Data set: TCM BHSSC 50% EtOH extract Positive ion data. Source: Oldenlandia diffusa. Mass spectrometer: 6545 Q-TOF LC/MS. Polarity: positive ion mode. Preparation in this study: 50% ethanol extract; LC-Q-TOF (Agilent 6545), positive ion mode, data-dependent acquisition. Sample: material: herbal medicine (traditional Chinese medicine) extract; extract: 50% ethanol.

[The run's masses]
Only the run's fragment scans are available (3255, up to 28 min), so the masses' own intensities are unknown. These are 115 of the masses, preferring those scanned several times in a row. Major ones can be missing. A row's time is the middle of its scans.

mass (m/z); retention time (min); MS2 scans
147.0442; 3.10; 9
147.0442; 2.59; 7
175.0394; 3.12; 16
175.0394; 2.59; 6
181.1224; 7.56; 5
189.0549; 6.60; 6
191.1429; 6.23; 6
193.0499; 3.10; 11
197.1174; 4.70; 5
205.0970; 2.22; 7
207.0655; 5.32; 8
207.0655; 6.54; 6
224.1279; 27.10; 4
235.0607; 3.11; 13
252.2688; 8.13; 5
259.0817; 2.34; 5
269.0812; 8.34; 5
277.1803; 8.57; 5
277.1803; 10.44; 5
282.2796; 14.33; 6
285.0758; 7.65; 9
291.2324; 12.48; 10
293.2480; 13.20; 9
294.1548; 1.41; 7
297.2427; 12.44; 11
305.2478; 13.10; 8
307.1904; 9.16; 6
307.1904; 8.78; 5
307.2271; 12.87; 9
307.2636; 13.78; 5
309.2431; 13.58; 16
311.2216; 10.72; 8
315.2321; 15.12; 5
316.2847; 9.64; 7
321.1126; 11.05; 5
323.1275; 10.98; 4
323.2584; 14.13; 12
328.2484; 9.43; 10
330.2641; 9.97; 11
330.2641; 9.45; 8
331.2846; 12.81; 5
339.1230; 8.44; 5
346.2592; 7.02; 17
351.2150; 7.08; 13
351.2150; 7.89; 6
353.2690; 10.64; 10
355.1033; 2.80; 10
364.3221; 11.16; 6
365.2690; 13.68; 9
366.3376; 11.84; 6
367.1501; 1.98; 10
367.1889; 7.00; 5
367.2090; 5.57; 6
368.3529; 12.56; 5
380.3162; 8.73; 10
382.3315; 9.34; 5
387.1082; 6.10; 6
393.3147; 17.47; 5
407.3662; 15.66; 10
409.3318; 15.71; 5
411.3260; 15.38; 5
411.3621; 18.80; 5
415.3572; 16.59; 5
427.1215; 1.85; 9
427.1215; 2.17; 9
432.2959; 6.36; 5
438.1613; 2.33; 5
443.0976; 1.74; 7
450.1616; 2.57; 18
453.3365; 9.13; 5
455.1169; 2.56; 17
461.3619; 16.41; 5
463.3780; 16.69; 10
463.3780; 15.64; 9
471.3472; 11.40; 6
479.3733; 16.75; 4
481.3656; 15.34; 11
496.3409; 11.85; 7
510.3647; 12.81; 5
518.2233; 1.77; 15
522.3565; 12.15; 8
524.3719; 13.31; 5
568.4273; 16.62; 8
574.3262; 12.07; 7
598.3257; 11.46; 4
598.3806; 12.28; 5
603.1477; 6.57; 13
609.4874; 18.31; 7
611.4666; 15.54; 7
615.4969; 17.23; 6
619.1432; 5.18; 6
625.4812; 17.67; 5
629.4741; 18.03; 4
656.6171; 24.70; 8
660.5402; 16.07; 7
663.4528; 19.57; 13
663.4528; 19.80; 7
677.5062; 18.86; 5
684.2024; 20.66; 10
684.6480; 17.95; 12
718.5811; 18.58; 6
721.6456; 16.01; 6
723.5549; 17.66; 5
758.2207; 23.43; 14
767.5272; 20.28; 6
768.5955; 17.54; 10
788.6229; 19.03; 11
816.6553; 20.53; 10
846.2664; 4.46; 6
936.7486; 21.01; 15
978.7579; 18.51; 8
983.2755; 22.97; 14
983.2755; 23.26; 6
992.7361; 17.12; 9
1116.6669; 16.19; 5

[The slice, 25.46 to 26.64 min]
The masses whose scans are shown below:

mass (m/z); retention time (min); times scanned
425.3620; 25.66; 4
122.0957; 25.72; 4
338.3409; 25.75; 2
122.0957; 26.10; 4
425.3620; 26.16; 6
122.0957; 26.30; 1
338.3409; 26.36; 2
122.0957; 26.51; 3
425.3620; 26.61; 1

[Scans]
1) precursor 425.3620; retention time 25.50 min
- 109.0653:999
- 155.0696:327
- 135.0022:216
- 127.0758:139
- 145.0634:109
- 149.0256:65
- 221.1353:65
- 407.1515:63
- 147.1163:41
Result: Likely DINCH, CC(C)CCCCCCOC(=O)C1CCCCC1C(=O)OCCCCCCC(C)C or a close isomer (C26H48O4, [M+H]+). Estimated probability 0.87. Likely class: Fatty Acyls.
Possible structures for C26H48O4 [M+H]+ (probability): DINCH, CC(C)CCCCCCOC(=O)C1CCCCC1C(=O)OCCCCCCC(C)C 0.37 | bis(2,6-dimethylheptyl) cyclohexane-1,2-dicarboxylate, CC(C)CCCC(C)COC(=O)C1CCCCC1C(=O)OCC(C)CCCC(C)C 0.03 | none of these 0.60
Peak assignments: m/z 155.0696 C8H11O3+ | m/z 147.1163 C11H15+ | m/z 145.0634 C10H9O+ | m/z 127.0758 C7H11O2+ | m/z 109.0653 C7H9O+

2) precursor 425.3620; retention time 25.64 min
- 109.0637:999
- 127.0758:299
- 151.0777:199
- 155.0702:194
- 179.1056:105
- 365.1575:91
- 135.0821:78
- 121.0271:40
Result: Likely DINCH, CC(C)CCCCCCOC(=O)C1CCCCC1C(=O)OCCCCCCC(C)C or a close isomer (C26H48O4, [M+H]+). Estimated probability 0.88. Likely class: Fatty Acyls.
Possible structures for C26H48O4 [M+H]+ (probability): DINCH, CC(C)CCCCCCOC(=O)C1CCCCC1C(=O)OCCCCCCC(C)C 0.38 | bis(2,6-dimethylheptyl) cyclohexane-1,2-dicarboxylate, CC(C)CCCC(C)COC(=O)C1CCCCC1C(=O)OCC(C)CCCC(C)C 0.03 | none of these 0.59
Peak assignments: m/z 179.1056 C11H15O2+ | m/z 155.0702 C8H11O3+ | m/z 127.0758 C7H11O2+ | m/z 121.0271 C7H5O2+ | m/z 109.0637 C7H9O+

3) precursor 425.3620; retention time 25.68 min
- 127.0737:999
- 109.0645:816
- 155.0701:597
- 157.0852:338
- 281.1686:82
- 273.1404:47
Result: Ion formula C26H49O4+; adduct and structure open. Estimated probability 1.00. Likely class: Fatty Acyls.
Peak assignments: m/z 157.0852 C8H13O3+ | m/z 155.0701 C8H11O3+ | m/z 109.0645 C7H9O+

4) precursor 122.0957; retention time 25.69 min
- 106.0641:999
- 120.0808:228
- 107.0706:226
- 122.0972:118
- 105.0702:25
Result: Tentatively N,N-Dimethylaniline, CN(C)c1ccccc1 (C8H11N, [M+H]+). Estimated probability 0.58.
Possible structures for C8H11N [M+H]+ (probability): N,N-Dimethylaniline, CN(C)c1ccccc1 0.58 | 2,4,6-Trimethylpyridine, Cc1cc(C)nc(C)c1 0.05 | none of these 0.37
Peak assignments: m/z 122.0972 C8H12N+ (precursor) | m/z 106.0641 C7H8N+ (CH4 lost)

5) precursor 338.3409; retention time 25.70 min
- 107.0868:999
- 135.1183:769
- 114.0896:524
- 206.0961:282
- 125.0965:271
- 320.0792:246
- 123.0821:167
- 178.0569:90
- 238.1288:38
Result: Tentative composition C22H44NO+.

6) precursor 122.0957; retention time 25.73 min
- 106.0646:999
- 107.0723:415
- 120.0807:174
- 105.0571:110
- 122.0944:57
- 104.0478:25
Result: Tentatively N,N-Dimethylaniline, CN(C)c1ccccc1 (C8H11N, [M+H]+). Estimated probability 0.58. Likely class: Pyridines and derivatives.
Possible structures for C8H11N [M+H]+ (probability): N,N-Dimethylaniline, CN(C)c1ccccc1 0.58 | 2,4,6-Trimethylpyridine, Cc1cc(C)nc(C)c1 0.05 | none of these 0.37
Peak assignments: m/z 107.0723 C7H9N+• | m/z 106.0646 C7H8N+ (CH4 lost)

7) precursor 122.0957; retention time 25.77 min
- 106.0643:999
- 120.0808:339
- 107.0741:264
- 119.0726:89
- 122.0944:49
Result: Tentatively N,N-Dimethylaniline, CN(C)c1ccccc1 (C8H11N, [M+H]+). Estimated probability 0.58.
Possible structures for C8H11N [M+H]+ (probability): N,N-Dimethylaniline, CN(C)c1ccccc1 0.58 | 2,4,6-Trimethylpyridine, Cc1cc(C)nc(C)c1 0.05 | none of these 0.37
Peak assignments: m/z 106.0643 C7H8N+ (CH4 lost)

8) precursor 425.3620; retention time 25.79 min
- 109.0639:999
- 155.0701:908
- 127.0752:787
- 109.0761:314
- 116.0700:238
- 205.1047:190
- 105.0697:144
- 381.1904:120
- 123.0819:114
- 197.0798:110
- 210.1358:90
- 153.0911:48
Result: Likely DINCH, CC(C)CCCCCCOC(=O)C1CCCCC1C(=O)OCCCCCCC(C)C or a close isomer (C26H48O4, [M+H]+). Estimated probability 0.86. Likely class: Fatty Acyls.
Possible structures for C26H48O4 [M+H]+ (probability): DINCH, CC(C)CCCCCCOC(=O)C1CCCCC1C(=O)OCCCCCCC(C)C 0.37 | bis(2,6-dimethylheptyl) cyclohexane-1,2-dicarboxylate, CC(C)CCCC(C)COC(=O)C1CCCCC1C(=O)OCC(C)CCCC(C)C 0.03 | none of these 0.60
Peak assignments: m/z 155.0701 C8H11O3+ | m/z 153.0911 C9H13O2+ | m/z 127.0752 C7H11O2+ | m/z 109.0639 C7H9O+ | m/z 105.0697 C8H9+

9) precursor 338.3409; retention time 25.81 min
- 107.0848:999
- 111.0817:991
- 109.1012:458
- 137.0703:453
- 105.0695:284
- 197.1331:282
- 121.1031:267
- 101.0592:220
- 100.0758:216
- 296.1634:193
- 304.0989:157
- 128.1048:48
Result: C22H44NO+; most likely C22H43NO as [M+H]+. No structure assigned.

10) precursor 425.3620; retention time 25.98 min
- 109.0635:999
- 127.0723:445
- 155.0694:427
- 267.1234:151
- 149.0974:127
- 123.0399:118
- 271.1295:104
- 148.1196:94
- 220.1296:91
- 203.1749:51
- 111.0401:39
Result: Tentatively DINCH, CC(C)CCCCCCOC(=O)C1CCCCC1C(=O)OCCCCCCC(C)C or a related isomer (C26H48O4, [M+H]+). A better scan would help confirm this. Estimated probability 0.56.
Possible structures for C26H48O4 [M+H]+ (probability): DINCH, CC(C)CCCCCCOC(=O)C1CCCCC1C(=O)OCCCCCCC(C)C 0.28 | dinonyl cyclohexane-1,2-dicarboxylate, CCCCCCCCCOC(=O)C1CCCCC1C(=O)OCCCCCCCCC 0.11 | bis(2,6-dimethylheptyl) cyclohexane-1,4-dicarboxylate, CC(C)CCCC(C)COC(=O)C1CCC(C(=O)OCC(C)CCCC(C)C)CC1 0.05 | dinonyl cyclohexane-1,4-dicarboxylate, CCCCCCCCCOC(=O)C1CCC(C(=O)OCCCCCCCCC)CC1 0.04 | bis(7-methyloctyl) cyclohexane-1,3-dicarboxylate, CC(C)CCCCCCOC(=O)C1CCCC(C(=O)OCCCCCCC(C)C)C1 0.03 | none of these 0.49
Peak assignments: m/z 155.0694 C8H11O3+ | m/z 109.0635 C7H9O+

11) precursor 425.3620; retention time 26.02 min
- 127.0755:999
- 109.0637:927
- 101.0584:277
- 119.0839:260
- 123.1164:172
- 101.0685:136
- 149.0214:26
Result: Tentatively DINCH, CC(C)CCCCCCOC(=O)C1CCCCC1C(=O)OCCCCCCC(C)C or a related isomer (C26H48O4, [M+H]+). Estimated probability 0.59.
Possible structures for C26H48O4 [M+H]+ (probability): DINCH, CC(C)CCCCCCOC(=O)C1CCCCC1C(=O)OCCCCCCC(C)C 0.15 | dinonyl cyclohexane-1,2-dicarboxylate, CCCCCCCCCOC(=O)C1CCCCC1C(=O)OCCCCCCCCC 0.13 | bis(2,6-dimethylheptyl) cyclohexane-1,4-dicarboxylate, CC(C)CCCC(C)COC(=O)C1CCC(C(=O)OCC(C)CCCC(C)C)CC1 0.05 | dinonyl cyclohexane-1,4-dicarboxylate, CCCCCCCCCOC(=O)C1CCC(C(=O)OCCCCCCCCC)CC1 0.05 | bis(7-methyloctyl) cyclohexane-1,3-dicarboxylate, CC(C)CCCCCCOC(=O)C1CCCC(C(=O)OCCCCCCC(C)C)C1 0.04 | none of these 0.58
Peak assignments: m/z 127.0755 C7H11O2+ | m/z 123.1164 C9H15+ | m/z 109.0637 C7H9O+ | m/z 101.0584 C5H9O2+

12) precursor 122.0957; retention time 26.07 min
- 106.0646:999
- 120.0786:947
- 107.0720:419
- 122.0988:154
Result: Tentatively N,N-Dimethylaniline, CN(C)c1ccccc1 (C8H11N, [M+H]+). Estimated probability 0.58.
Possible structures for C8H11N [M+H]+ (probability): N,N-Dimethylaniline, CN(C)c1ccccc1 0.58 | 2,4,6-Trimethylpyridine, Cc1cc(C)nc(C)c1 0.05 | none of these 0.37
Peak assignments: m/z 107.0720 C7H9N+• | m/z 106.0646 C7H8N+ (CH4 lost)

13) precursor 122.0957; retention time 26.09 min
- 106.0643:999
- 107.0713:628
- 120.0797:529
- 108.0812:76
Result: Tentatively N,N-Dimethylaniline, CN(C)c1ccccc1 (C8H11N, [M+H]+).

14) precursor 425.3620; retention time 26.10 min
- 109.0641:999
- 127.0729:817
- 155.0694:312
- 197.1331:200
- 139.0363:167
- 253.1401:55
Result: Tentatively DINCH, CC(C)CCCCCCOC(=O)C1CCCCC1C(=O)OCCCCCCC(C)C or a related isomer (C26H48O4, [M+H]+). A better scan would help confirm this. Estimated probability 0.56.
Possible structures for C26H48O4 [M+H]+ (probability): DINCH, CC(C)CCCCCCOC(=O)C1CCCCC1C(=O)OCCCCCCC(C)C 0.28 | dinonyl cyclohexane-1,2-dicarboxylate, CCCCCCCCCOC(=O)C1CCCCC1C(=O)OCCCCCCCCC 0.11 | bis(2,6-dimethylheptyl) cyclohexane-1,4-dicarboxylate, CC(C)CCCC(C)COC(=O)C1CCC(C(=O)OCC(C)CCCC(C)C)CC1 0.05 | dinonyl cyclohexane-1,4-dicarboxylate, CCCCCCCCCOC(=O)C1CCC(C(=O)OCCCCCCCCC)CC1 0.04 | bis(7-methyloctyl) cyclohexane-1,3-dicarboxylate, CC(C)CCCCCCOC(=O)C1CCCC(C(=O)OCCCCCCC(C)C)C1 0.03 | none of these 0.49
Peak assignments: m/z 155.0694 C8H11O3+ | m/z 109.0641 C7H9O+

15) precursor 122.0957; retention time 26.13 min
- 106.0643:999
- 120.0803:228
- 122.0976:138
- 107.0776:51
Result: Tentatively N,N-Dimethylaniline, CN(C)c1ccccc1 (C8H11N, [M+H]+). Estimated probability 0.54. Likely class: Pyridines and derivatives.
Possible structures for C8H11N [M+H]+ (probability): N,N-Dimethylaniline, CN(C)c1ccccc1 0.54 | 2,4,6-Trimethylpyridine, Cc1cc(C)nc(C)c1 0.05 | none of these 0.41
Peak assignments: m/z 106.0643 C7H8N+ (CH4 lost)

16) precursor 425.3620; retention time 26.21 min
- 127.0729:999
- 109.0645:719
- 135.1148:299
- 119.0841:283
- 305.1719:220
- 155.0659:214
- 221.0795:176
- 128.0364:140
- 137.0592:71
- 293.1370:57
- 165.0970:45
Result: Ion formula C26H49O4+; adduct and structure open. A better scan would help confirm this. Much of the strong signal is not assigned to this ion.

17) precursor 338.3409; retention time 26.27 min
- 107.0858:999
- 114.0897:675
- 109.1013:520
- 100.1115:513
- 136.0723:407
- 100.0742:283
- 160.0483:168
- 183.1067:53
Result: Tentative composition C22H44NO+. Estimated probability 0.73.
Peak assignments: m/z 109.1013 C8H13+ | m/z 107.0858 C8H11+ | m/z 100.1115 C6H14N+

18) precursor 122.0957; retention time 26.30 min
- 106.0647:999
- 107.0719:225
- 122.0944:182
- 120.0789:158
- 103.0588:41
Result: Tentatively N,N-Dimethylaniline, CN(C)c1ccccc1 (C8H11N, [M+H]+). Estimated probability 0.58. Likely class: Pyridines and derivatives.
Possible structures for C8H11N [M+H]+ (probability): N,N-Dimethylaniline, CN(C)c1ccccc1 0.58 | 2,4,6-Trimethylpyridine, Cc1cc(C)nc(C)c1 0.05 | none of these 0.37
Peak assignments: m/z 107.0719 C7H9N+• | m/z 106.0647 C7H8N+ (CH4 lost)

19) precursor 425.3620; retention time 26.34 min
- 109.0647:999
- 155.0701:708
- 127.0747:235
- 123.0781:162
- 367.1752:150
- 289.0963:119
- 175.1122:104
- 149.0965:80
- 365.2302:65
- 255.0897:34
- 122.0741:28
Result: Likely DINCH, CC(C)CCCCCCOC(=O)C1CCCCC1C(=O)OCCCCCCC(C)C or a close isomer (C26H48O4, [M+H]+). Estimated probability 0.87. Likely class: Fatty Acyls.
Possible structures for C26H48O4 [M+H]+ (probability): DINCH, CC(C)CCCCCCOC(=O)C1CCCCC1C(=O)OCCCCCCC(C)C 0.37 | bis(2,6-dimethylheptyl) cyclohexane-1,2-dicarboxylate, CC(C)CCCC(C)COC(=O)C1CCCCC1C(=O)OCC(C)CCCC(C)C 0.03 | none of these 0.60
Peak assignments: m/z 175.1122 C12H15O+ | m/z 155.0701 C8H11O3+ | m/z 149.0965 C10H13O+ | m/z 127.0747 C7H11O2+ | m/z 109.0647 C7H9O+

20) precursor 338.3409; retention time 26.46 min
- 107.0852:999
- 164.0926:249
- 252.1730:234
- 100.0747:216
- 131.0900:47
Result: Tentative composition C22H44NO+. A better scan would help confirm this. Estimated probability 0.69.
Peak assignments: m/z 107.0852 C8H11+ | m/z 100.0747 C5H10NO+

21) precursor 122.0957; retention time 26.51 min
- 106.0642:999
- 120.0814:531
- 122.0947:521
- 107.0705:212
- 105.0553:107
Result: C8H12N+; most likely C8H11N as [M+H]+. No structure assigned. A better scan would help confirm this. Estimated probability 0.77.
Possible structures for C8H11N [M+H]+ (probability): 2,4,6-Trimethylpyridine, Cc1cc(C)nc(C)c1 0.17 | 2,4,5-trimethylpyridine, Cc1cc(C)c(C)cn1 0.03 | none of these 0.80
Peak assignments: m/z 122.0947 C8H12N+ (precursor) | m/z 106.0642 C7H8N+ (CH4 lost)

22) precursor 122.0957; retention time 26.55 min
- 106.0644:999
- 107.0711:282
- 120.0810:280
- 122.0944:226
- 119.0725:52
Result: Tentatively N,N-Dimethylaniline, CN(C)c1ccccc1 (C8H11N, [M+H]+). Estimated probability 0.58. Likely class: Pyridines and derivatives.
Possible structures for C8H11N [M+H]+ (probability): N,N-Dimethylaniline, CN(C)c1ccccc1 0.58 | 2,4,6-Trimethylpyridine, Cc1cc(C)nc(C)c1 0.05 | none of these 0.37
Peak assignments: m/z 106.0644 C7H8N+ (CH4 lost)

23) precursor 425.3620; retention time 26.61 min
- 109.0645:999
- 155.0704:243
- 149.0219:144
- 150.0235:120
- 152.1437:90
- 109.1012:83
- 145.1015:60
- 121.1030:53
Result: Tentatively DINCH, CC(C)CCCCCCOC(=O)C1CCCCC1C(=O)OCCCCCCC(C)C (C26H48O4, [M+H]+). Estimated probability 0.61. Likely class: Fatty Acyls.
Possible structures for C26H48O4 [M+H]+ (probability): DINCH, CC(C)CCCCCCOC(=O)C1CCCCC1C(=O)OCCCCCCC(C)C 0.61 | dinonyl cyclohexane-1,2-dicarboxylate, CCCCCCCCCOC(=O)C1CCCCC1C(=O)OCCCCCCCCC 0.04 | none of these 0.35
Peak assignments: m/z 155.0704 C8H11O3+ | m/z 145.1015 C11H13+ | m/z 109.1012 C8H13+ | m/z 109.0645 C7H9O+

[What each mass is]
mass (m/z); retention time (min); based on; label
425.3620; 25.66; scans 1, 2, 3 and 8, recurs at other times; likely DINCH or an isomer, C26H48O4 [M+H]+, usually a lab contaminant (perhaps background, or a peak's tail)
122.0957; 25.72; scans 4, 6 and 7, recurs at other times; tentatively N,N-Dimethylaniline, C8H11N [M+H]+, usually a lab contaminant (perhaps background, or a peak's tail)
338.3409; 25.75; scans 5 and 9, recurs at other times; probably C22H43NO [M+H]+ (perhaps background, or a peak's tail)
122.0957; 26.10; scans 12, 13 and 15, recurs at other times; tentatively N,N-Dimethylaniline, C8H11N [M+H]+, usually a lab contaminant (perhaps background, or a peak's tail)
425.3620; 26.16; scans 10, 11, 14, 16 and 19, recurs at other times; likely DINCH or an isomer, C26H48O4 [M+H]+, usually a lab contaminant (perhaps background, or a peak's tail)
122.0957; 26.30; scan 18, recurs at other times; tentatively N,N-Dimethylaniline, C8H11N [M+H]+, usually a lab contaminant (perhaps background, or a peak's tail)
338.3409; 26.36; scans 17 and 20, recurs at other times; tentatively C22H44NO+ (perhaps background, or a peak's tail)
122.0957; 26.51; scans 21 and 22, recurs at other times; tentatively N,N-Dimethylaniline, C8H11N [M+H]+, usually a lab contaminant (perhaps background, or a peak's tail)
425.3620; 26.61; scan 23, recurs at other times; tentatively DINCH, C26H48O4 [M+H]+, usually a lab contaminant (perhaps background, or a peak's tail)